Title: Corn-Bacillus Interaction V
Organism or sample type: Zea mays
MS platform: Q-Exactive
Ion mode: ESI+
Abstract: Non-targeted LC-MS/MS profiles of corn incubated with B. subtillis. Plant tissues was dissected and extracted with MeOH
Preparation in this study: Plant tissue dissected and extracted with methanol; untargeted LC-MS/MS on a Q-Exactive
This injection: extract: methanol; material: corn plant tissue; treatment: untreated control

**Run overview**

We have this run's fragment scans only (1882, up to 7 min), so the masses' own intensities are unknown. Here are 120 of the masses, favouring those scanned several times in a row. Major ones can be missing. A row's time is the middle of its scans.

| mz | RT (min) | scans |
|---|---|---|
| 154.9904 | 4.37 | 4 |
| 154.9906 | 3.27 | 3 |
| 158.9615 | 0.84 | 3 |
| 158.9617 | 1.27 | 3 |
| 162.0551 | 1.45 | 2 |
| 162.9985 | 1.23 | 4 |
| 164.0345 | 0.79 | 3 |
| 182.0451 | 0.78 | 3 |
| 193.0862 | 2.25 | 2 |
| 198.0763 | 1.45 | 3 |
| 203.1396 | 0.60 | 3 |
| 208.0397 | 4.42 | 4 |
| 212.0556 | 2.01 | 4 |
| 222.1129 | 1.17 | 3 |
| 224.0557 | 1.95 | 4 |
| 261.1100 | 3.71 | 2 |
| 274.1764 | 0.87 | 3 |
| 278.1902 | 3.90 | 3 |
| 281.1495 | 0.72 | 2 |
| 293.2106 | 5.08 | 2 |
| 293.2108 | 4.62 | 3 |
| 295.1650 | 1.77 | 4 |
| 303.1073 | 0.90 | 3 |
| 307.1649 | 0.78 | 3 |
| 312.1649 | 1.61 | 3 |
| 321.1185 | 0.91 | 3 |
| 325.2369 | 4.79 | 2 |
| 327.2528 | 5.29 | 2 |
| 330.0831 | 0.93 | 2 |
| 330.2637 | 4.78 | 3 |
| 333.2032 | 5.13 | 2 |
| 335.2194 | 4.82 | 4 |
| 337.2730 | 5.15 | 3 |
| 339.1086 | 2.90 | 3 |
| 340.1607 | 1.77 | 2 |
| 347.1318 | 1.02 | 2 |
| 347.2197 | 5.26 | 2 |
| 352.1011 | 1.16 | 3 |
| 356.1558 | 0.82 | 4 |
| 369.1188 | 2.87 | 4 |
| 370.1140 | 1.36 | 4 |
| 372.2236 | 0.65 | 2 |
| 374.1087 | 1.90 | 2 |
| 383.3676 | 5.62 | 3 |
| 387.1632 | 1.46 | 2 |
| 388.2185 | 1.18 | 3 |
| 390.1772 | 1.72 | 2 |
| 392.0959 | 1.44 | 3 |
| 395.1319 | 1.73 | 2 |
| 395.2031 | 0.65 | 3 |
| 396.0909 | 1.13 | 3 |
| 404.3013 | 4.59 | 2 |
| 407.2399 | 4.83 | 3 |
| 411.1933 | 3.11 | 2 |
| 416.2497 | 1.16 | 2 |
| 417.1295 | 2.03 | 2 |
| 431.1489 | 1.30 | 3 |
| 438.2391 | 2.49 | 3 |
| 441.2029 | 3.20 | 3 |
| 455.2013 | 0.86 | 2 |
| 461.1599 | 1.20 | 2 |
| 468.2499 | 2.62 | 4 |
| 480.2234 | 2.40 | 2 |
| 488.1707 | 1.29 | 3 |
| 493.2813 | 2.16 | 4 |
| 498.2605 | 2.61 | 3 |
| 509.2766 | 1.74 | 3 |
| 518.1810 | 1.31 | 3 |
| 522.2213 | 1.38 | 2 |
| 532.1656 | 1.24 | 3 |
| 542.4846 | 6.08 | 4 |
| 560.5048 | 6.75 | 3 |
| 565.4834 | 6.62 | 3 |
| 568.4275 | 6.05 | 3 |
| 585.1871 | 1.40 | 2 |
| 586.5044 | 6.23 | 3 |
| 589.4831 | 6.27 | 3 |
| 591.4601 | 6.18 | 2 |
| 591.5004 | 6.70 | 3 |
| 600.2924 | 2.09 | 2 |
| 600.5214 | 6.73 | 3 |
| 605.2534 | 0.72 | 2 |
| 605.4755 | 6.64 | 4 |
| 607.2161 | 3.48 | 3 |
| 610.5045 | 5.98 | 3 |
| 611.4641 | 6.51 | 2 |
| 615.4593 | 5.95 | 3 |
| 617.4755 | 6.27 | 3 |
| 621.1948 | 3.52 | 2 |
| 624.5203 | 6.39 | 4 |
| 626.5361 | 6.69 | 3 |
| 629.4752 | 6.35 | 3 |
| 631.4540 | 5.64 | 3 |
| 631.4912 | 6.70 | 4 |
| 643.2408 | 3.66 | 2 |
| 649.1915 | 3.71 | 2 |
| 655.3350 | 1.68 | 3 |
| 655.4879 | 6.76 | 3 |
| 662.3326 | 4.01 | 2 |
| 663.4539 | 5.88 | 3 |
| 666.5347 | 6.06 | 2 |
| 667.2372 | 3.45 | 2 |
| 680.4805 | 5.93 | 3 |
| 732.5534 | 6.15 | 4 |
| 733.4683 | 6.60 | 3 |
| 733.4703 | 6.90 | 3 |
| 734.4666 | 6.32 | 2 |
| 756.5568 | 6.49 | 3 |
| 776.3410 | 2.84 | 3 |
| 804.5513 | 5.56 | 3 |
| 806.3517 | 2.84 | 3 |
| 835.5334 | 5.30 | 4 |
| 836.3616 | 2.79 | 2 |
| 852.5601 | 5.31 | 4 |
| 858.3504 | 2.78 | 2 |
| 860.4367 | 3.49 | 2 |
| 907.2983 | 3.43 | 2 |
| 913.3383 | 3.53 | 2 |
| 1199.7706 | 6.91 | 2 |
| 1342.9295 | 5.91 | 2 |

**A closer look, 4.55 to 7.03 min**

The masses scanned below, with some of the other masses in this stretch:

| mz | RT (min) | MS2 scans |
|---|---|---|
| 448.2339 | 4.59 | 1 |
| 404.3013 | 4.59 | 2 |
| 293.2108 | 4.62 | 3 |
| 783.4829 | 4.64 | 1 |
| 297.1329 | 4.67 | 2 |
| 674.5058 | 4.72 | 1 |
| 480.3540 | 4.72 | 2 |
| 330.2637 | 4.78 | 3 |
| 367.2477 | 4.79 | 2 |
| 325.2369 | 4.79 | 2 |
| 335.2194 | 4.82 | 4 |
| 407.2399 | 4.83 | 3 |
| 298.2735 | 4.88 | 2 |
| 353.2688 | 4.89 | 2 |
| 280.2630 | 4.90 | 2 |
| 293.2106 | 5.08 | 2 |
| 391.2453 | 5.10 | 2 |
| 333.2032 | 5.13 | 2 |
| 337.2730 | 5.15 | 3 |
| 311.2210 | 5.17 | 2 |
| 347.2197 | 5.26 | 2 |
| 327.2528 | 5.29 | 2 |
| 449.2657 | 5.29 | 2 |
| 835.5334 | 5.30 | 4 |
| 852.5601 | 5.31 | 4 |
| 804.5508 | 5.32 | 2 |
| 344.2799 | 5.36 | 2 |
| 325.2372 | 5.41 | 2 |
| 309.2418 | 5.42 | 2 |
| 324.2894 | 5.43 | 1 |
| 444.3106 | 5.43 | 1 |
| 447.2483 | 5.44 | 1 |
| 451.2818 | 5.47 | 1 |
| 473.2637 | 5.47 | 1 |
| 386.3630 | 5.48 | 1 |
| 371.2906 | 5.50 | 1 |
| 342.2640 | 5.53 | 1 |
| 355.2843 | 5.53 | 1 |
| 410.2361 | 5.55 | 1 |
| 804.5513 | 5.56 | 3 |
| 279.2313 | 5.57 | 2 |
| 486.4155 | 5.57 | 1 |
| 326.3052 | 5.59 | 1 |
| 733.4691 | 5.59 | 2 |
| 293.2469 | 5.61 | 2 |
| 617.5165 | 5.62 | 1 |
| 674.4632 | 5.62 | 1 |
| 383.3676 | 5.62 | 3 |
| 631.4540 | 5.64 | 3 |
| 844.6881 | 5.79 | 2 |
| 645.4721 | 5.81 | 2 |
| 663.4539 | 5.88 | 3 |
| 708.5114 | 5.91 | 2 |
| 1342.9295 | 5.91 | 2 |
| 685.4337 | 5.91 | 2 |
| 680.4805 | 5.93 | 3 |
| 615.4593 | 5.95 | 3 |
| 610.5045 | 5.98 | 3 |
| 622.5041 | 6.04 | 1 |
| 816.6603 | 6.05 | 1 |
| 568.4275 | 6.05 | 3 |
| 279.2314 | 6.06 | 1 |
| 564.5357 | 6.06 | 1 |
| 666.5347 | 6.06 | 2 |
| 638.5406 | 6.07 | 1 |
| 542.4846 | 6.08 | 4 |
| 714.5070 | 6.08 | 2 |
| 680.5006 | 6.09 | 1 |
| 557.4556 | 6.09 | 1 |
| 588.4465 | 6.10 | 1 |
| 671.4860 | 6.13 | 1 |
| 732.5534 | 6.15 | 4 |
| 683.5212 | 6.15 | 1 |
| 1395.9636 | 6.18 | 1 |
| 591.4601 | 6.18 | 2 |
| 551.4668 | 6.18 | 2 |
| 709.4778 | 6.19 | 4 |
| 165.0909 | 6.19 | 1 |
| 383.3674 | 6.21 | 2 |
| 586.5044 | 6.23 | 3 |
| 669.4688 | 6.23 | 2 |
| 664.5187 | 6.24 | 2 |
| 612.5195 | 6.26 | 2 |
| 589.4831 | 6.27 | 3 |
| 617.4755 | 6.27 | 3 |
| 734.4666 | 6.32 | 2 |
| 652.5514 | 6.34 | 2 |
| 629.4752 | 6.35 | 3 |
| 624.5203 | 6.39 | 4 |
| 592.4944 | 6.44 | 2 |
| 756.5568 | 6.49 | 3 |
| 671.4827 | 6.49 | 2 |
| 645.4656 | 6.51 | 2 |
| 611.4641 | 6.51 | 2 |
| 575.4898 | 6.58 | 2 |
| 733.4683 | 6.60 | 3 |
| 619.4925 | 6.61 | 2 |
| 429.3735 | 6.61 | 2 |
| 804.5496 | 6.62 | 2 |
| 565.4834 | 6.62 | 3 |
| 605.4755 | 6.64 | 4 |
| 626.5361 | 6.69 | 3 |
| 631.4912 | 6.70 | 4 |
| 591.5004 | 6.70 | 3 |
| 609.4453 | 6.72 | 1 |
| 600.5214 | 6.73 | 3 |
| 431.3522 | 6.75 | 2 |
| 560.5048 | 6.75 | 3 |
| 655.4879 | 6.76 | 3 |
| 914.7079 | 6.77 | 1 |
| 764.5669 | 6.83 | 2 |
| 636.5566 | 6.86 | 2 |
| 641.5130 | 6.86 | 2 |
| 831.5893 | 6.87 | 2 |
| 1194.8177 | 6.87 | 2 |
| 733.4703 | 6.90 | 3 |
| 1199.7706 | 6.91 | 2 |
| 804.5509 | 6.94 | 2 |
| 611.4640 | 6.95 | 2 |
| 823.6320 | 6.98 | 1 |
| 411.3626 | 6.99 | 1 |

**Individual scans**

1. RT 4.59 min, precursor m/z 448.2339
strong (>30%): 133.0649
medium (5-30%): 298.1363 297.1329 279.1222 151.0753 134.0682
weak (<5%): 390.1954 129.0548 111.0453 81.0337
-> Likely formula C24H30O7 ([M+NH4]+, ion C24H34NO7+). Estimated probability 0.91. Class: Benzene and substituted derivatives.
Fragment ions: 81.0337 = C5H5O+; 129.0548 = C6H9O3+; 133.0649 = C9H9O+; 151.0753 = C9H11O2+; 279.1222 = C15H19O5+; 297.1329 = C15H21O6+

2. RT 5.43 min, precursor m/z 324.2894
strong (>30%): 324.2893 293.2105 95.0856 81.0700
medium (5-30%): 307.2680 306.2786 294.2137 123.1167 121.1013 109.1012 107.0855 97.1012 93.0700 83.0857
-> Ion formula C20H38NO2+; adduct and structure open. Estimated probability 1.00.
Fragment ions: 81.0700 = C6H9+; 83.0857 = C6H11+; 93.0700 = C7H9+; 95.0856 = C7H11+; 97.1012 = C7H13+; 107.0855 = C8H11+; 109.1012 = C8H13+; 121.1013 = C9H13+; 123.1167 = C9H15+; 306.2786 = C20H36NO+; 324.2893 = C20H38NO2+ precursor

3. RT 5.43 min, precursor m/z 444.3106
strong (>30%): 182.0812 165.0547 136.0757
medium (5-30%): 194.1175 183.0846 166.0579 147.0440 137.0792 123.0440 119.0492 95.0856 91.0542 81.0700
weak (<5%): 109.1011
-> A weak lead: FA 18:2 amide of tyrosine, C27H41NO4, [M+H]+. Estimated probability 0.60.
Fragment ions: 81.0700 = C6H9+; 91.0542 = C7H7+; 95.0856 = C7H11+; 119.0492 = C8H7O+; 123.0440 = C7H7O2+; 136.0757 = C8H10NO+; 147.0440 = C9H7O2+; 165.0547 = C9H9O3+; 182.0812 = C9H12NO3+; 194.1175 = C11H16NO2+

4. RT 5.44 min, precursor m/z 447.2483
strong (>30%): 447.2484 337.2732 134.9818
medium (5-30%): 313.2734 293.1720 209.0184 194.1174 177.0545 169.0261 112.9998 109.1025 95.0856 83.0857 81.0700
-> [M+Na]+ of C20H41O7P; a weak lead is CCCCCCCCCCCCCCCC(=O)OCC(O)COP(=O)(O)OC or something close to it. Estimated probability 0.51.
Ranked candidates for C20H41O7P [M+Na]+: CCCCCCCCCCCCCCCC(=O)OCC(O)COP(=O)(O)OC 41%; CCCCCCCCCCCCCCCC(=O)OC(CO)COP(=O)(O)OC (in silico) 3%; other 56%
Fragment ions: 81.0700 = C6H9+; 83.0857 = C6H11+; 95.0856 = C7H11+; 134.9818 = CH5NaO4P+; 177.0545 = C10H9O3+; 209.0184 = C4H11NaO6P+; 313.2734 = C19H37O3+; 337.2732 = C19H38NaO3+; 447.2484 = C20H41NaO7P+ precursor

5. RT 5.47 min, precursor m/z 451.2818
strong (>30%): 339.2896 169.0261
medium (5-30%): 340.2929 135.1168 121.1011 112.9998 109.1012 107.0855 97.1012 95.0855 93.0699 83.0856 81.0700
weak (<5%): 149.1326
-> [M+H]+ of C22H43O7P; a weak lead is CCCCCCCCC=CCCCCCCCC(=O)OCC(O)COP(=O)(O)OC or something close to it. Estimated probability 0.63.
Fragment ions: 81.0700 = C6H9+; 83.0856 = C6H11+; 93.0699 = C7H9+; 95.0855 = C7H11+; 97.1012 = C7H13+; 107.0855 = C8H11+; 109.1012 = C8H13+; 112.9998 = CH6O4P+; 121.1011 = C9H13+; 135.1168 = C10H15+; 149.1326 = C11H17+; 169.0261 = C4H10O5P+; 339.2896 = C21H39O3+

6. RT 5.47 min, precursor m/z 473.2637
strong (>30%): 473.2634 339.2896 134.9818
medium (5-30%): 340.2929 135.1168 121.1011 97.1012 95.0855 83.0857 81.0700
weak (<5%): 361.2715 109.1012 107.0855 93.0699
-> Appears at about the same time as scan 5, and the two masses fit one molecule, C22H43O7P, as [M+H]+ there and [M+Na]+ here. [M+Na]+ of C22H43O7P; a weak lead is CCCCCCCCC=CCCCCCCCC(=O)OCC(O)COP(=O)(O)OC or something close to it. Estimated probability 0.52.
Ranked candidates for C22H43O7P [M+Na]+: CCCCCCCCC=CCCCCCCCC(=O)OCC(O)COP(=O)(O)OC 36%; CCCCCCCCC=CCCCCCCCC(=O)OC(CO)COP(=O)(O)OC 16%; other 48%
Fragment ions: 81.0700 = C6H9+; 83.0857 = C6H11+; 95.0855 = C7H11+; 97.1012 = C7H13+; 109.1012 = C8H13+; 121.1011 = C9H13+; 134.9818 = CH5NaO4P+; 135.1168 = C10H15+; 361.2715 = C21H38NaO3+; 473.2634 = C22H43NaO7P+ precursor

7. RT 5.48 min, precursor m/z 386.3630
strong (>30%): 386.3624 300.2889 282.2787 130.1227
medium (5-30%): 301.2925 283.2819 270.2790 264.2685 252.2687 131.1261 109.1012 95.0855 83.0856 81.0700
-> Likely formula C23H47NO3 ([M+H]+, ion C23H48NO3+). Estimated probability 0.75.
Fragment ions: 81.0700 = C6H9+; 83.0856 = C6H11+; 95.0855 = C7H11+; 109.1012 = C8H13+; 130.1227 = C7H16NO+; 252.2687 = C17H34N+; 270.2790 = C17H36NO+; 282.2787 = C18H36NO+; 300.2889 = C18H38NO2+; 386.3624 = C23H48NO3+ precursor

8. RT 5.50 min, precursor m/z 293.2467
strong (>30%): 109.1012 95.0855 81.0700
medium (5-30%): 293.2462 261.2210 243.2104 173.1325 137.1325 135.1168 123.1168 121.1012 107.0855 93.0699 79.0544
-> A weak lead: FA 18:3 methyl ester, C19H32O2, [M+H]+. Estimated probability 0.54.
Fragment ions: 79.0544 = C6H7+; 81.0700 = C6H9+; 93.0699 = C7H9+; 95.0855 = C7H11+; 107.0855 = C8H11+; 109.1012 = C8H13+; 121.1012 = C9H13+; 123.1168 = C9H15+; 135.1168 = C10H15+; 137.1325 = C10H17+; 243.2104 = C18H27+; 261.2210 = C18H29O+; 293.2462 = C19H33O2+ precursor

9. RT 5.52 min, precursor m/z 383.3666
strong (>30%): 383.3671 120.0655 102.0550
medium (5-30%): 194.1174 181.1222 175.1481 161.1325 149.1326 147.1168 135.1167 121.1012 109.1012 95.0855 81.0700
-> Ion formula C28H47+; adduct and structure open. A better scan would help confirm this.

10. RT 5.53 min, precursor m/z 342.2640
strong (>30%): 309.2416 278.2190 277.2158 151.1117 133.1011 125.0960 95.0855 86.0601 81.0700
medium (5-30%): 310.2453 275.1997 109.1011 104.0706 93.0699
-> Ion formula C19H36NO4+; adduct and structure open. A better scan would help confirm this. Estimated probability 0.94.
Fragment ions: 81.0700 = C6H9+; 93.0699 = C7H9+; 95.0855 = C7H11+; 109.1011 = C8H13+; 125.0960 = C8H13O+; 133.1011 = C10H13+; 151.1117 = C10H15O+; 275.1997 = C18H27O2+; 277.2158 = C18H29O2+

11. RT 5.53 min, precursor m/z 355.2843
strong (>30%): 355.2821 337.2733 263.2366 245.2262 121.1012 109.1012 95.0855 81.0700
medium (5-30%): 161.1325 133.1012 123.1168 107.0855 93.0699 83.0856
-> Likely formula C21H38O4 ([M+H]+, ion C21H39O4+). Estimated probability 0.96.
Fragment ions: 81.0700 = C6H9+; 83.0856 = C6H11+; 93.0699 = C7H9+; 95.0855 = C7H11+; 107.0855 = C8H11+; 109.1012 = C8H13+; 121.1012 = C9H13+; 123.1168 = C9H15+; 133.1012 = C10H13+; 161.1325 = C12H17+; 245.2262 = C18H29+; 263.2366 = C18H31O+; 337.2733 = C21H37O3+; 355.2821 = C21H39O4+ precursor

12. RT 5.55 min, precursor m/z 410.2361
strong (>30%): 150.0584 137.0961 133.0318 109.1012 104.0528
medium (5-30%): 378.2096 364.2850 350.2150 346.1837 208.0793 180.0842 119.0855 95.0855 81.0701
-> Likely formula C22H35NO4S ([M+H]+, ion C22H36NO4S+). Estimated probability 0.78.
Fragment ions: 81.0701 = C6H9+; 95.0855 = C7H11+; 104.0528 = C4H10NS+; 109.1012 = C8H13+; 119.0855 = C9H11+; 133.0318 = C5H9O2S+; 137.0961 = C9H13O+; 150.0584 = C5H12NO2S+; 180.0842 = C10H14NS+; 208.0793 = C11H14NOS+; 346.1837 = C20H28NO2S+; 350.2150 = C20H32NO2S+; 378.2096 = C21H32NO3S+

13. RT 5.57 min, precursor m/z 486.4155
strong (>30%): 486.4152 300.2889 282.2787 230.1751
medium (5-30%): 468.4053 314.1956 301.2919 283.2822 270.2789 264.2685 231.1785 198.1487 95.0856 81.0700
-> A weak lead: Cer 28:1;O4, C28H55NO5, [M+H]+. Estimated probability 0.54.
Fragment ions: 81.0700 = C6H9+; 95.0856 = C7H11+; 198.1487 = C11H20NO2+; 230.1751 = C12H24NO3+; 264.2685 = C18H34N+; 270.2789 = C17H36NO+; 282.2787 = C18H36NO+; 300.2889 = C18H38NO2+; 468.4053 = C28H54NO4+; 486.4152 = C28H56NO5+ precursor

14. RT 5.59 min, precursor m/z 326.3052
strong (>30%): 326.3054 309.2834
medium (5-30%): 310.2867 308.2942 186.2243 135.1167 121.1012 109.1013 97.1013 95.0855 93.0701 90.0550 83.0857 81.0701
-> Ion formula C20H40NO2+; adduct and structure open. Estimated probability 1.00.
Fragment ions: 81.0701 = C6H9+; 83.0857 = C6H11+; 90.0550 = C3H8NO2+; 93.0701 = C7H9+; 95.0855 = C7H11+; 97.1013 = C7H13+; 109.1013 = C8H13+; 121.1012 = C9H13+; 135.1167 = C10H15+; 308.2942 = C20H38NO+; 326.3054 = C20H40NO2+ precursor

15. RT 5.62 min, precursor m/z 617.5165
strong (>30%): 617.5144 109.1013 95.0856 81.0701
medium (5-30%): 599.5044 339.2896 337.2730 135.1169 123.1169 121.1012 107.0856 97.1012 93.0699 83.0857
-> Tentative composition C39H69O5+. Estimated probability 0.70.
Fragment ions: 81.0701 = C6H9+; 83.0857 = C6H11+; 93.0699 = C7H9+; 95.0856 = C7H11+; 97.1012 = C7H13+; 107.0856 = C8H11+; 109.1013 = C8H13+; 121.1012 = C9H13+; 123.1169 = C9H15+; 135.1169 = C10H15+; 337.2730 = C21H37O3+; 339.2896 = C21H39O3+; 599.5044 = C39H67O4+; 617.5144 = C39H69O5+ precursor

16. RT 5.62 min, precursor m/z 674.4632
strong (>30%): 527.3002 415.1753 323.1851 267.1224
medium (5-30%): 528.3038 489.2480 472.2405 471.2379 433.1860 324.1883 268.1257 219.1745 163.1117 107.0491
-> [M+NH4]+ of C39H60O8, probably CC(C)(C)c1cc(CCC(=O)OCC(CO)(CO)COC(=O)CCc2cc(C(C)(C)C)c(O)c(C(C)(C)C)c2)cc(C(C)(C)C)c1O. Estimated probability 0.76.
Ranked candidates for C39H60O8 [M+NH4]+: CC(C)(C)c1cc(CCC(=O)OCC(CO)(CO)COC(=O)CCc2cc(C(C)(C)C)c(O)c(C(C)(C)C)c2)cc(C(C)(C)C)c1O 76%; other 24%
Fragment ions: 107.0491 = C7H7O+ hydroxybenzyl; 163.1117 = C11H15O+; 219.1745 = C15H23O+ (piece *Cc1cc(C(C)(C)C)c(O)c(C(C)(C)C)c1); 267.1224 = C14H19O5+; 323.1851 = C18H27O5+; 433.1860 = C23H29O8+; 489.2480 = C27H37O8+

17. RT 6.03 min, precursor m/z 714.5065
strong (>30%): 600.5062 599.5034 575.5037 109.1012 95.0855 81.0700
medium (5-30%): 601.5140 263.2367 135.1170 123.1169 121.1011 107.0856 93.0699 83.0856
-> Tentative composition C39H73NO8P+. Estimated probability 0.83.
Fragment ions: 81.0700 = C6H9+; 83.0856 = C6H11+; 93.0699 = C7H9+; 95.0855 = C7H11+; 107.0856 = C8H11+; 109.1012 = C8H13+; 121.1011 = C9H13+; 123.1169 = C9H15+; 135.1170 = C10H15+; 263.2367 = C18H31O+; 575.5037 = C37H67O4+

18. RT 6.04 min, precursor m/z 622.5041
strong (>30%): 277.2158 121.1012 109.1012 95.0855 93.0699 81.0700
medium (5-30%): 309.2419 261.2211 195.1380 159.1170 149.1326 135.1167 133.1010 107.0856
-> Tentative composition C37H68NO6+. Estimated probability 0.52.
Ranked candidates for C37H64O6 [M+NH4]+: CCCCCC1OC1CC=CCCCCCCCC(=O)OCOC(=O)CCCCCCCC=CCC1OC1CCCCC 22%; other 78%
Fragment ions: 81.0700 = C6H9+; 93.0699 = C7H9+; 95.0855 = C7H11+; 107.0856 = C8H11+; 109.1012 = C8H13+; 121.1012 = C9H13+; 133.1010 = C10H13+; 135.1167 = C10H15+; 149.1326 = C11H17+; 159.1170 = C12H15+; 195.1380 = C12H19O2+; 261.2211 = C18H29O+; 277.2158 = C18H29O2+; 309.2419 = C19H33O3+

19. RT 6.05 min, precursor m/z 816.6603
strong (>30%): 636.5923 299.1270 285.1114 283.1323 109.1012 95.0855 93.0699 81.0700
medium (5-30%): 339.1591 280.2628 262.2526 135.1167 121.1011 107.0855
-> Likely formula C46H89NO10 ([M+H]+, ion C46H90NO10+). A better scan would help confirm this. Estimated probability 0.76.
Fragment ions: 81.0700 = C6H9+; 93.0699 = C7H9+; 95.0855 = C7H11+; 107.0855 = C8H11+; 109.1012 = C8H13+; 121.1011 = C9H13+; 135.1167 = C10H15+; 262.2526 = C18H32N+; 280.2628 = C18H34NO+; 283.1323 = C18H19O3+; 285.1114 = C17H17O4+; 299.1270 = C18H19O4+; 339.1591 = C21H23O4+; 636.5923 = C40H78NO4+

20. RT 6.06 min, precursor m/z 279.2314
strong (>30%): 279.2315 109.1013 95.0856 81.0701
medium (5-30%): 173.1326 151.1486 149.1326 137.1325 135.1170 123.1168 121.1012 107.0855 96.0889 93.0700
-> Lipid FA 18:3 (C18H30O2, [M+H]+), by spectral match.
Fragment ions: 81.0701 = C6H9+; 93.0700 = C7H9+; 95.0856 = C7H11+; 107.0855 = C8H11+; 109.1013 = C8H13+; 121.1012 = C9H13+; 123.1168 = C9H15+; 135.1170 = C10H15+; 137.1325 = C10H17+; 149.1326 = C11H17+; 151.1486 = C11H19+; 279.2315 = C18H31O2+ precursor

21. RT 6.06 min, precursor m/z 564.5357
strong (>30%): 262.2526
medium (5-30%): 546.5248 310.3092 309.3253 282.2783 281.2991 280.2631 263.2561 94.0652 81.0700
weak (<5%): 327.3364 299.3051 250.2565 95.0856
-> A weak lead: Cer 36:2;O2, C36H69NO3, [M+H]+. A better scan would help confirm this. Estimated probability 0.52.
Fragment ions: 81.0700 = C6H9+; 94.0652 = C6H8N+; 95.0856 = C7H11+; 262.2526 = C18H32N+; 280.2631 = C18H34NO+; 282.2783 = C18H36NO+; 310.3092 = C20H40NO+; 546.5248 = C36H68NO2+

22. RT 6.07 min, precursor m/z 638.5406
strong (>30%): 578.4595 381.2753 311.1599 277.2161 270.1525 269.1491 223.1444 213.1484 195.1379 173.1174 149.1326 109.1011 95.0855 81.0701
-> Small ions: 149.1326 C11H17+, 109.1011 C8H13+, 95.0855 C7H11+, 81.0701 C6H9+.

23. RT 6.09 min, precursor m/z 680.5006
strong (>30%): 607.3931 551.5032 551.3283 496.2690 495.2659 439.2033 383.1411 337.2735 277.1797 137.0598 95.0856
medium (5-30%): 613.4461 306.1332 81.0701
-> Small ions: 95.0856 C7H11+, 81.0701 C6H9+.

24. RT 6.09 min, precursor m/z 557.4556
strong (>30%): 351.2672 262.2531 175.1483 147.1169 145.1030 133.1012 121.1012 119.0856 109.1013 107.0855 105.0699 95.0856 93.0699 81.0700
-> Elutes with scan 20, and the two masses fit one molecule, C18H30O2, as [M+H]+ there and [2M+H]+ here. That would make the ion C36H61O4+.
Fragment ions: 81.0700 = C6H9+; 93.0699 = C7H9+; 95.0856 = C7H11+; 105.0699 = C8H9+; 107.0855 = C8H11+; 109.1013 = C8H13+; 119.0856 = C9H11+; 121.1012 = C9H13+; 133.1012 = C10H13+; 147.1169 = C11H15+; 175.1483 = C13H19+

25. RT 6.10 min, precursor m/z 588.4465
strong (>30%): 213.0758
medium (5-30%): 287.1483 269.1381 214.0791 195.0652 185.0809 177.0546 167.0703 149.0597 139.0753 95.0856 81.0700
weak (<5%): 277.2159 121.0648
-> Likely formula C32H58O8 ([M+NH4]+, ion C32H62NO8+). Estimated probability 0.86.
Ranked candidates for C32H58O8 [M+NH4]+: tris(2-ethylhexyl) 2-acetyloxypropane-1,2,3-tricarboxylate, CCCCC(CC)COC(=O)CC(CC(=O)OCC(CC)CCCC)(OC(C)=O)C(=O)OCC(CC)CCCC 27%; other 73%
Fragment ions: 81.0700 = C6H9+; 95.0856 = C7H11+; 121.0648 = C8H9O+; 139.0753 = C8H11O2+; 149.0597 = C9H9O2+; 167.0703 = C9H11O3+; 177.0546 = C10H9O3+; 185.0809 = C9H13O4+; 195.0652 = C10H11O4+; 213.0758 = C10H13O5+; 269.1381 = C14H21O5+; 287.1483 = C14H23O6+

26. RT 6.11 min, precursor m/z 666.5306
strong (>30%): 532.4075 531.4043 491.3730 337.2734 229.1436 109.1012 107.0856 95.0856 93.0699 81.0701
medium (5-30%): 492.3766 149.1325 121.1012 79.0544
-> Small ions: 149.1325 C11H17+, 121.1012 C9H13+, 109.1012 C8H13+, 107.0856 C8H11+, 95.0856 C7H11+, 93.0699 C7H9+, 81.0701 C6H9+, 79.0544 C6H7+.

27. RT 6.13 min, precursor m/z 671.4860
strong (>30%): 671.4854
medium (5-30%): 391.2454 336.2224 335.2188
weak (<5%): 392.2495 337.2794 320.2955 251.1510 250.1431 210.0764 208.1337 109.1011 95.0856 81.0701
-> Tentative composition C39H68NaO7+.
Fragment ions: 81.0701 = C6H9+; 95.0856 = C7H11+; 109.1011 = C8H13+; 335.2188 = C18H32NaO4+; 391.2454 = C21H36NaO5+; 671.4854 = C39H68NaO7+ precursor

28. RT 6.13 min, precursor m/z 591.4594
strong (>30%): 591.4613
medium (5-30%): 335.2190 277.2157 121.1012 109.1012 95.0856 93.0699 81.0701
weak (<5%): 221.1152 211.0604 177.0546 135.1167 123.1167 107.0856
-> Tentative composition C34H64NaO6+. Estimated probability 0.56.
Fragment ions: 81.0701 = C6H9+; 93.0699 = C7H9+; 95.0856 = C7H11+; 107.0856 = C8H11+; 109.1012 = C8H13+; 121.1012 = C9H13+; 123.1167 = C9H15+; 135.1167 = C10H15+; 177.0546 = C10H9O3+; 221.1152 = C11H18NaO3+; 335.2190 = C18H32NaO4+; 591.4613 = C34H64NaO6+ precursor

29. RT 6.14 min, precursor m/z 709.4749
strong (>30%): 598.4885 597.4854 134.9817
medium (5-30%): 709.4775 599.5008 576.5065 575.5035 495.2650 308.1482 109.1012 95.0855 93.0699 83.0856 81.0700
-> Likely formula C38H71O8P ([M+Na]+, ion C38H71NaO8P+). Estimated probability 0.92. Class: Glycerophospholipids.
Fragment ions: 81.0700 = C6H9+; 83.0856 = C6H11+; 93.0699 = C7H9+; 95.0855 = C7H11+; 109.1012 = C8H13+; 134.9817 = CH5NaO4P+; 599.5008 = C37H68NaO4+; 709.4775 = C38H71NaO8P+ precursor

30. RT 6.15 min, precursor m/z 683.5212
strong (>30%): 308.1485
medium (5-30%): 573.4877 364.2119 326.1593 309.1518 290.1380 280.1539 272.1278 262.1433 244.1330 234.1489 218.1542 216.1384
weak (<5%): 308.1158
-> Tentative composition C38H71N2O8+. Estimated probability 0.58.
Fragment ions: 216.1384 = C14H18NO+; 218.1542 = C14H20NO+; 234.1489 = C14H20NO2+; 244.1330 = C15H18NO2+; 262.1433 = C15H20NO3+; 272.1278 = C16H18NO3+; 280.1539 = C15H22NO4+; 290.1380 = C16H20NO4+; 308.1485 = C16H22NO5+; 326.1593 = C16H24NO6+; 364.2119 = C20H30NO5+

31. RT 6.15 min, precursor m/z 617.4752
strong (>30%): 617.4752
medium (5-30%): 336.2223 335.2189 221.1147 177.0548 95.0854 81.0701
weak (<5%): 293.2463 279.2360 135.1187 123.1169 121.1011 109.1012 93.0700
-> Likely formula C36H66O6 ([M+Na]+, ion C36H66NaO6+). A better scan would help confirm this. Estimated probability 0.76.
Fragment ions: 81.0701 = C6H9+; 93.0700 = C7H9+; 95.0854 = C7H11+; 109.1012 = C8H13+; 121.1011 = C9H13+; 123.1169 = C9H15+; 177.0548 = C10H9O3+; 221.1147 = C11H18NaO3+; 335.2189 = C18H32NaO4+; 617.4752 = C36H66NaO6+ precursor

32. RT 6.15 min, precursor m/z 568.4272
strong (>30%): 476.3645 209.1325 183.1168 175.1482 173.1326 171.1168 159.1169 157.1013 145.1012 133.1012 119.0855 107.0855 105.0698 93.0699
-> Ranked ion formulas (unconfirmed): C36H59NO2P+ 0.08. Small ions: 173.1326 C13H17+, 171.1168 C13H15+, 159.1169 C12H15+, 157.1013 C12H13+, 145.1012 C11H13+, 133.1012 C10H13+, 119.0855 C9H11+, 107.0855 C8H11+, 105.0698 C8H9+, 93.0699 C7H9+.

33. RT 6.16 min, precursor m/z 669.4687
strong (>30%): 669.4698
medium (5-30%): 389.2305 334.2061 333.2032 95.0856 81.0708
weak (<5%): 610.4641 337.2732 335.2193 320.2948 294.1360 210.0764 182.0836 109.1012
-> Small ions: 109.1012 C8H13+, 95.0856 C7H11+, 81.0708 C6H9+.

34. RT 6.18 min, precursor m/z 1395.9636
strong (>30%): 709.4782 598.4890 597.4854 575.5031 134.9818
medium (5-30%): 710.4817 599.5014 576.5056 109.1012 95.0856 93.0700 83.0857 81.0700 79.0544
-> Ion formula C76H142NaO16P2+; adduct and structure open. This ion alone may not settle the call. Some main peaks are unassigned, so the spectrum may be mixed.

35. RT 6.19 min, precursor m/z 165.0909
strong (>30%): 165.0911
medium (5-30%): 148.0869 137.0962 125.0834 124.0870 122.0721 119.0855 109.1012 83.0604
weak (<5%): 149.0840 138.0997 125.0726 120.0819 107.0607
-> Precursor loses CO to 137.0962, CH2O2 to 119.0855. Small ions: 120.0819 C8H10N+, 119.0855 C9H11+, 109.1012 C8H13+.

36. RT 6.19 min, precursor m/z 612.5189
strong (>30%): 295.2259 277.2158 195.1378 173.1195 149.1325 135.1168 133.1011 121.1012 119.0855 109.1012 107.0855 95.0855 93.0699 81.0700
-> Appears at about the same time as scan 31, and the two masses fit one molecule, C36H66O6, as [M+Na]+ there and [M+NH4]+ here. That would make the ion C36H70NO6+.
Fragment ions: 81.0700 = C6H9+; 93.0699 = C7H9+; 95.0855 = C7H11+; 107.0855 = C8H11+; 109.1012 = C8H13+; 119.0855 = C9H11+; 121.1012 = C9H13+; 133.1011 = C10H13+; 135.1168 = C10H15+; 149.1325 = C11H17+; 173.1195 = C12H15N+•; 195.1378 = C12H19O2+; 277.2158 = C18H29O2+; 295.2259 = C18H31O3+

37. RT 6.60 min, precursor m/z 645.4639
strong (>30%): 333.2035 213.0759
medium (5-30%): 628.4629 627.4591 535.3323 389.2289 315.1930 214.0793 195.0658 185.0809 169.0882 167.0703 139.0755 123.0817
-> No annotation.

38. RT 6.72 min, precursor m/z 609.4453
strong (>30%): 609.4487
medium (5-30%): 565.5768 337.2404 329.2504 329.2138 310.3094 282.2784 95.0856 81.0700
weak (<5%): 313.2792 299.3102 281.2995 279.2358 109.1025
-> Small ions: 95.0856 C7H11+, 81.0700 C6H9+.

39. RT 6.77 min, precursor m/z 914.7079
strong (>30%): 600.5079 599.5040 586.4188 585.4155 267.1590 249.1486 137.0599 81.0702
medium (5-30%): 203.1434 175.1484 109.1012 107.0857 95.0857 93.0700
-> Small ions: 109.1012 C8H13+, 107.0857 C8H11+, 95.0857 C7H11+, 93.0700 C7H9+, 81.0702 C6H9+.

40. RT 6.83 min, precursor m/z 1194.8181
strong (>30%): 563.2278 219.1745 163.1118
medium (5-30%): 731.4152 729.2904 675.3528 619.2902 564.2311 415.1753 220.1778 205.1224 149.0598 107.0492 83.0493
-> [M+NH4]+ of C73H108O12, probably Antioxidant 1010, CC(C)(C)c1cc(CCC(=O)OCC(COC(=O)CCc2cc(C(C)(C)C)c(O)c(C(C)(C)C)c2)(COC(=O)CCc2cc(C(C)(C)C)c(O)c(C(C)(C)C)c2)COC(=O)CCc2cc(C(C)(C)C)c(O)c(C(C)(C)C)c2)cc(C(C)(C)C)c1O. Estimated probability 0.84.
Ranked candidates for C73H108O12 [M+NH4]+: Antioxidant 1010, CC(C)(C)c1cc(CCC(=O)OCC(COC(=O)CCc2cc(C(C)(C)C)c(O)c(C(C)(C)C)c2)(COC(=O)CCc2cc(C(C)(C)C)c(O)c(C(C)(C)C)c2)COC(=O)CCc2cc(C(C)(C)C)c(O)c(C(C)(C)C)c2)cc(C(C)(C)C)c1O 84%; other 16%
Fragment ions: 83.0493 = C5H7O+; 107.0492 = C7H7O+ hydroxybenzyl; 149.0598 = C9H9O2+; 163.1118 = C11H15O+; 205.1224 = C13H17O2+; 219.1745 = C15H23O+ (piece *Cc1cc(C(C)(C)C)c(O)c(C(C)(C)C)c1); 415.1753 = C23H27O7+; 675.3528 = C40H51O9+; 729.2904 = C41H45O12+; 731.4152 = C44H59O9+

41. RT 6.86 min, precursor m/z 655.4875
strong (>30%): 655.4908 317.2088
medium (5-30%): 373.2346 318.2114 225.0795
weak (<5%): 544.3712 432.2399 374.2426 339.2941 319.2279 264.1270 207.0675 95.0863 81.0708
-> Tentative composition C39H68NaO6+. A better scan would help confirm this. Estimated probability 0.72.
Fragment ions: 81.0708 = C6H9+; 95.0863 = C7H11+; 317.2088 = C18H30NaO3+; 319.2279 = C20H31O3+; 373.2346 = C21H34NaO4+; 544.3712 = C31H53NaO6+•; 655.4908 = C39H68NaO6+ precursor

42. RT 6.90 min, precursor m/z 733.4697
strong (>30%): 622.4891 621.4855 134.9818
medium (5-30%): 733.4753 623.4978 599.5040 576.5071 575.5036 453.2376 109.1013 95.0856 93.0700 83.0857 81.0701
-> Small ions: 109.1013 C8H13+, 95.0856 C7H11+, 93.0700 C7H9+, 83.0857 C6H11+, 81.0701 C6H9+.

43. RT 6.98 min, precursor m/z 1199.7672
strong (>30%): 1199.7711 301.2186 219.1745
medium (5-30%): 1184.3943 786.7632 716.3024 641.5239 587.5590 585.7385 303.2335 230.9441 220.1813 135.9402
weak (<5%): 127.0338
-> Comes out with scan 40, and together they fit one molecule, C73H108O12, as [M+NH4]+ there and [M+Na]+ here. [M+Na]+ of C73H108O12, probably Antioxidant 1010, CC(C)(C)c1cc(CCC(=O)OCC(COC(=O)CCc2cc(C(C)(C)C)c(O)c(C(C)(C)C)c2)(COC(=O)CCc2cc(C(C)(C)C)c(O)c(C(C)(C)C)c2)COC(=O)CCc2cc(C(C)(C)C)c(O)c(C(C)(C)C)c2)cc(C(C)(C)C)c1O. A better scan would help confirm this. Estimated probability 0.88.
Ranked candidates for C73H108O12 [M+Na]+: Antioxidant 1010, CC(C)(C)c1cc(CCC(=O)OCC(COC(=O)CCc2cc(C(C)(C)C)c(O)c(C(C)(C)C)c2)(COC(=O)CCc2cc(C(C)(C)C)c(O)c(C(C)(C)C)c2)COC(=O)CCc2cc(C(C)(C)C)c(O)c(C(C)(C)C)c2)cc(C(C)(C)C)c1O 88%; other 12%
Fragment ions: 219.1745 = C15H23O+ (piece *Cc1cc(C(C)(C)C)c(O)c(C(C)(C)C)c1); 303.2335 = C20H31O2+; 1199.7711 = C73H108NaO12+ precursor

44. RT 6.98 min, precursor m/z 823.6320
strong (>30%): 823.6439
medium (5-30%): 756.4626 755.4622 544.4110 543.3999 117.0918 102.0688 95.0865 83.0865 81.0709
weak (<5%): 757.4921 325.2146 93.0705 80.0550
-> Small ions: 117.0918 C6H13O2+, 95.0865 C7H11+, 93.0705 C7H9+, 83.0865 C6H11+, 81.0709 C6H9+.

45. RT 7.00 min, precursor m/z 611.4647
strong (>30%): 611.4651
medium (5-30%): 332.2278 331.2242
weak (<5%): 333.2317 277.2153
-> Tentative composition C37H64NaO5+.
Fragment ions: 331.2242 = C19H32NaO3+; 611.4651 = C37H64NaO5+ precursor

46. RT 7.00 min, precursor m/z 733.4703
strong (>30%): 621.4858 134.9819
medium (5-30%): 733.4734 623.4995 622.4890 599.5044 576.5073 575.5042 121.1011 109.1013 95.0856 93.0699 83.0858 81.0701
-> Small ions: 121.1011 C9H13+, 109.1013 C8H13+, 95.0856 C7H11+, 93.0699 C7H9+, 83.0858 C6H11+, 81.0701 C6H9+.

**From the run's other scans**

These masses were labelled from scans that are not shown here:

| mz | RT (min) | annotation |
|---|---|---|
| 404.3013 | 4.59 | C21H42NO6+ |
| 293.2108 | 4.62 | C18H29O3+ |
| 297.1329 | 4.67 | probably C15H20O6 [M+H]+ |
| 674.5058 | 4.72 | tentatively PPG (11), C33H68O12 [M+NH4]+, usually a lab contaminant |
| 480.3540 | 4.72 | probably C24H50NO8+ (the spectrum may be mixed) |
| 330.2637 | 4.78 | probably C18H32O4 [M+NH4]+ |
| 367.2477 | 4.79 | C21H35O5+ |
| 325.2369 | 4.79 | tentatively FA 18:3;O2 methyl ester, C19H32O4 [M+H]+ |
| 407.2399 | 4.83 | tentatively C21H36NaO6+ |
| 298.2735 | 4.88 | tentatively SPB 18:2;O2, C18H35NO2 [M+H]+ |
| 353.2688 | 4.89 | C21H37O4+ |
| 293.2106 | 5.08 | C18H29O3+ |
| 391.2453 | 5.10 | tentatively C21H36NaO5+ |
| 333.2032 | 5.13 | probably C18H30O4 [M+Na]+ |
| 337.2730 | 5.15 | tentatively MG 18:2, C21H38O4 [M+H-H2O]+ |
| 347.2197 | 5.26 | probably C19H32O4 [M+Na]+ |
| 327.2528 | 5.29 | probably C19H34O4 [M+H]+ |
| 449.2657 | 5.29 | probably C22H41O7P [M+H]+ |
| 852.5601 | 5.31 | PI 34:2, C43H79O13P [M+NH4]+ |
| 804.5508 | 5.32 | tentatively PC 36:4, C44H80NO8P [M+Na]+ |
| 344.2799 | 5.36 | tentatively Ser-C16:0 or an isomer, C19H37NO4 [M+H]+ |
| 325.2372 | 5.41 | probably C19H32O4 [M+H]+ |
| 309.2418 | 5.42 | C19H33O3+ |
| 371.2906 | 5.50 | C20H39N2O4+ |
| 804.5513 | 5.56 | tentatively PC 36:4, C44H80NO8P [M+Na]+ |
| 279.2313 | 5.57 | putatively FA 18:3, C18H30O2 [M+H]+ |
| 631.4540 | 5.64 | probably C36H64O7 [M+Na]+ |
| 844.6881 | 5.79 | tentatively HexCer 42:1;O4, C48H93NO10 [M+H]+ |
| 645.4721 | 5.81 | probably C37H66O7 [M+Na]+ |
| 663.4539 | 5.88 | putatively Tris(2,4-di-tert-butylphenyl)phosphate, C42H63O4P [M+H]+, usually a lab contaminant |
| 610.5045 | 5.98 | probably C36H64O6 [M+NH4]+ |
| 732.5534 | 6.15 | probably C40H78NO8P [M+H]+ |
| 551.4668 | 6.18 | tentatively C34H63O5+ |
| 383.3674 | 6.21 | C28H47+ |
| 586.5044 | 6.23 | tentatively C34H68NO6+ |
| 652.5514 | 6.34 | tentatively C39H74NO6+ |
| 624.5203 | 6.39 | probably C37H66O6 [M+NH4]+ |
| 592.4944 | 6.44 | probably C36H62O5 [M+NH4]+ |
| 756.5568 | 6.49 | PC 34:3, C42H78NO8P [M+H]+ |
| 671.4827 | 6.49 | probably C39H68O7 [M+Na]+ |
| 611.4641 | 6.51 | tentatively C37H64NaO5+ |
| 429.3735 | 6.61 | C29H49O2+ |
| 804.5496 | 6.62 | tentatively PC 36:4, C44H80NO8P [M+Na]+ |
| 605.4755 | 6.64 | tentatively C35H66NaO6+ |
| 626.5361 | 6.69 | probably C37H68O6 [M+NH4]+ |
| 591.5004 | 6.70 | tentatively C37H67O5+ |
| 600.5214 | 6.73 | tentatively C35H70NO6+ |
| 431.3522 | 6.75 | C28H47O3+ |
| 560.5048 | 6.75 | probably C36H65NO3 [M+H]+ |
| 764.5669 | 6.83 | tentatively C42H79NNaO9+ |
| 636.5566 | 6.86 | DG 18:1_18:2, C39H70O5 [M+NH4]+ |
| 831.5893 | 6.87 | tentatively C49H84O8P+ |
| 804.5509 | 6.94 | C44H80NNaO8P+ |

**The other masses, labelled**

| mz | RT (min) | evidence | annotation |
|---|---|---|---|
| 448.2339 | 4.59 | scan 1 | probably C24H30O7 [M+NH4]+ |
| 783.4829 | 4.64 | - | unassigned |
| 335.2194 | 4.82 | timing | probably [M+Na]+ of the molecule that gives 330.2637 (C18H32O4) |
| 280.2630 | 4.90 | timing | probably [M+H-H2O]+ of the molecule that gives 298.2735 (tentatively SPB 18:2;O2) |
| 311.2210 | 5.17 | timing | probably [M+H]+ of the molecule that gives 333.2032 (C18H30O4) |
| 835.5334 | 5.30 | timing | probably [M+H]+ of the molecule that gives 852.5601 (PI 34:2) |
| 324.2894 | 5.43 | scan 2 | C20H38NO2+ |
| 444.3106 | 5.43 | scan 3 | tentatively FA 18:2 amide of tyrosine, C27H41NO4 [M+H]+ |
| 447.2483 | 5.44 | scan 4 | tentatively CCCCCCCCCCCCCCCC(=O)OCC(O)COP(=O)(O)OC or an isomer, C20H41O7P [M+Na]+ |
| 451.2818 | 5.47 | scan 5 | tentatively CCCCCCCCC=CCCCCCCCC(=O)OCC(O)COP(=O)(O)OC or an isomer, C22H43O7P [M+H]+ |
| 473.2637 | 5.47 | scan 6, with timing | probably [M+Na]+ of the molecule that gives 451.2818 (tentatively CCCCCCCCC=CCCCCCCCC(=O)OCC(O)COP(=O)(O)OC or an isomer) |
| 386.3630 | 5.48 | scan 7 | probably C23H47NO3 [M+H]+ |
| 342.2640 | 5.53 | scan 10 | probably C19H36NO4+ |
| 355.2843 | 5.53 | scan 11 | probably C21H38O4 [M+H]+ |
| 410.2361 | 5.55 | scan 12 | probably C22H35NO4S [M+H]+ |
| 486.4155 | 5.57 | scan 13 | tentatively Cer 28:1;O4, C28H55NO5 [M+H]+ |
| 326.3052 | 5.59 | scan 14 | C20H40NO2+ |
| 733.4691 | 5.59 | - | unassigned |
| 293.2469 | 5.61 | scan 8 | tentatively FA 18:3 methyl ester, C19H32O2 [M+H]+ |
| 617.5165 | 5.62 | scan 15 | tentatively C39H69O5+ |
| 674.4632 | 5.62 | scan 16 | likely CC(C)(C)c1cc(CCC(=O)OCC(CO)(CO)COC(=O)CCc2cc(C(C)(C)C)c(O)c(C(C)(C)C)c2)cc(C(C)(C)C)c1O, C39H60O8 [M+NH4]+, usually a lab contaminant |
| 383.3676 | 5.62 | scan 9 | probably C28H47+ |
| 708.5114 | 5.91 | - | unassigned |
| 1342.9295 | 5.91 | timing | probably [2M+NH4]+ of the molecule that gives 663.4539 (putatively Tris(2,4-di-tert-butylphenyl)phosphate), usually a lab contaminant |
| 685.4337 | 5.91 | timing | probably [M+Na]+ of the molecule that gives 663.4539 (putatively Tris(2,4-di-tert-butylphenyl)phosphate), usually a lab contaminant |
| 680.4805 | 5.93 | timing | probably [M+NH4]+ of the molecule that gives 663.4539 (putatively Tris(2,4-di-tert-butylphenyl)phosphate), usually a lab contaminant |
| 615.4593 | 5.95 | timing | probably [M+Na]+ of the molecule that gives 610.5045 (C36H64O6) |
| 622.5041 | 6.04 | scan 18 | tentatively C37H68NO6+ |
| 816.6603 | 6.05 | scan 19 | probably C46H89NO10 [M+H]+ |
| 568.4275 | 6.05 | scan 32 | unassigned |
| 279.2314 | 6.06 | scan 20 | putatively FA 18:3, C18H30O2 [M+H]+ |
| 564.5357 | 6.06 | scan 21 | tentatively Cer 36:2;O2, C36H69NO3 [M+H]+ |
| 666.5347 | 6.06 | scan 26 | unassigned |
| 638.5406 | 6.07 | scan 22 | unassigned |
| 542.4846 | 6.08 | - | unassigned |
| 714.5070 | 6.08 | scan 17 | tentatively C39H73NO8P+ |
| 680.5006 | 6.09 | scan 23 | unassigned |
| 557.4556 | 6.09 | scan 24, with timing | probably [2M+H]+ of the molecule that gives 279.2314 (putatively FA 18:3) |
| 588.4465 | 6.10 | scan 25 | probably C32H58O8 [M+NH4]+ |
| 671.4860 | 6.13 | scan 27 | tentatively C39H68NaO7+ |
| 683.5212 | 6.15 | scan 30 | tentatively C38H71N2O8+ |
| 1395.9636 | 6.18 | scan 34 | probably C76H142NaO16P2+ (the spectrum may be mixed) |
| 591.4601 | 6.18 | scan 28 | tentatively C34H64NaO6+ |
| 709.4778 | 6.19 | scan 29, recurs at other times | probably C38H71O8P [M+Na]+ (perhaps background, or a peak's tail) |
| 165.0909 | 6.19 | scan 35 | unassigned |
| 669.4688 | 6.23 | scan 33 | unassigned |
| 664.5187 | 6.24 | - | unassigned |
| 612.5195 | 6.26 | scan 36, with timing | probably [M+NH4]+ of the molecule that gives 617.4755 (C36H66O6) |
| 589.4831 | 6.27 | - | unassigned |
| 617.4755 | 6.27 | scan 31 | probably C36H66O6 [M+Na]+ |
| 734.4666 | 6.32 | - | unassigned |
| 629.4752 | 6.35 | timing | probably [M+Na]+ of the molecule that gives 624.5203 (C37H66O6) |
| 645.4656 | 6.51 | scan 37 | unassigned |
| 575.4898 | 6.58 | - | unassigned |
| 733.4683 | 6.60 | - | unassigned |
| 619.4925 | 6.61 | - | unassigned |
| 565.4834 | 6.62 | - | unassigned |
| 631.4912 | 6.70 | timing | probably [M+Na]+ of the molecule that gives 626.5361 (C37H68O6) |
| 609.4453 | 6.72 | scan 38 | unassigned |
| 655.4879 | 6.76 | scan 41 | tentatively C39H68NaO6+ |
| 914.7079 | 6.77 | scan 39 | unassigned |
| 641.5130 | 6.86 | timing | probably [M+Na]+ of the molecule that gives 636.5566 (DG 18:1_18:2) |
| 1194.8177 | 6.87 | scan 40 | likely Antioxidant 1010, C73H108O12 [M+NH4]+, usually a lab contaminant |
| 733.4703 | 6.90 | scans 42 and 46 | unassigned |
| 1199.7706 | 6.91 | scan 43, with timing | probably [M+Na]+ of the molecule that gives 1194.8177 (likely Antioxidant 1010), usually a lab contaminant |
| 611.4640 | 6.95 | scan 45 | tentatively C37H64NaO5+ |
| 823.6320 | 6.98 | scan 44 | unassigned |
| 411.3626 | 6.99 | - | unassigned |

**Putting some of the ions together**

- At 4.78 min, 2 masses probably come from one molecule, C18H32O4: 330.2637 [M+NH4]+ and 335.2194 [M+Na]+.
- At 4.88 min, 2 masses probably come from one molecule, tentatively SPB 18:2;O2 (C18H35NO2): 298.2735 [M+H]+ and 280.2630 [M+H-H2O]+.
- At 5.13 min, 2 masses probably come from one molecule, C18H30O4: 333.2032 [M+Na]+ and 311.2210 [M+H]+.
- At 5.31 min, 2 masses probably come from one molecule, PI 34:2 (C43H79O13P): 852.5601 [M+NH4]+ and 835.5334 [M+H]+.
- At 5.47 min, 2 masses probably come from one molecule, tentatively CCCCCCCCC=CCCCCCCCC(=O)OCC(O)COP(=O)(O)OC or an isomer (C22H43O7P): 451.2818 [M+H]+ and 473.2637 [M+Na]+.
- At 5.88 min, 4 masses probably come from one molecule, putatively Tris(2,4-di-tert-butylphenyl)phosphate (C42H63O4P), usually a lab contaminant: 663.4539 [M+H]+, 685.4337 [M+Na]+, 680.4805 [M+NH4]+ and 1342.9295 [2M+NH4]+.
- At 5.98 min, 2 masses probably come from one molecule, C36H64O6: 610.5045 [M+NH4]+ and 615.4593 [M+Na]+.
- At 6.06 min, 2 masses probably come from one molecule, putatively FA 18:3 (C18H30O2): 279.2314 [M+H]+ and 557.4556 [2M+H]+.
- At 6.27 min, 2 masses probably come from one molecule, C36H66O6: 617.4755 [M+Na]+ and 612.5195 [M+NH4]+.
- At 6.39 min, 2 masses probably come from one molecule, C37H66O6: 624.5203 [M+NH4]+ and 629.4752 [M+Na]+.
- At 6.69 min, 2 masses probably come from one molecule, C37H68O6: 626.5361 [M+NH4]+ and 631.4912 [M+Na]+.
- At 6.86 min, 2 masses probably come from one molecule, DG 18:1_18:2 (C39H70O5): 636.5566 [M+NH4]+ and 641.5130 [M+Na]+.
- At 6.87 min, 2 masses probably come from one molecule, likely Antioxidant 1010 (C73H108O12), usually a lab contaminant: 1194.8177 [M+NH4]+ and 1199.7706 [M+Na]+.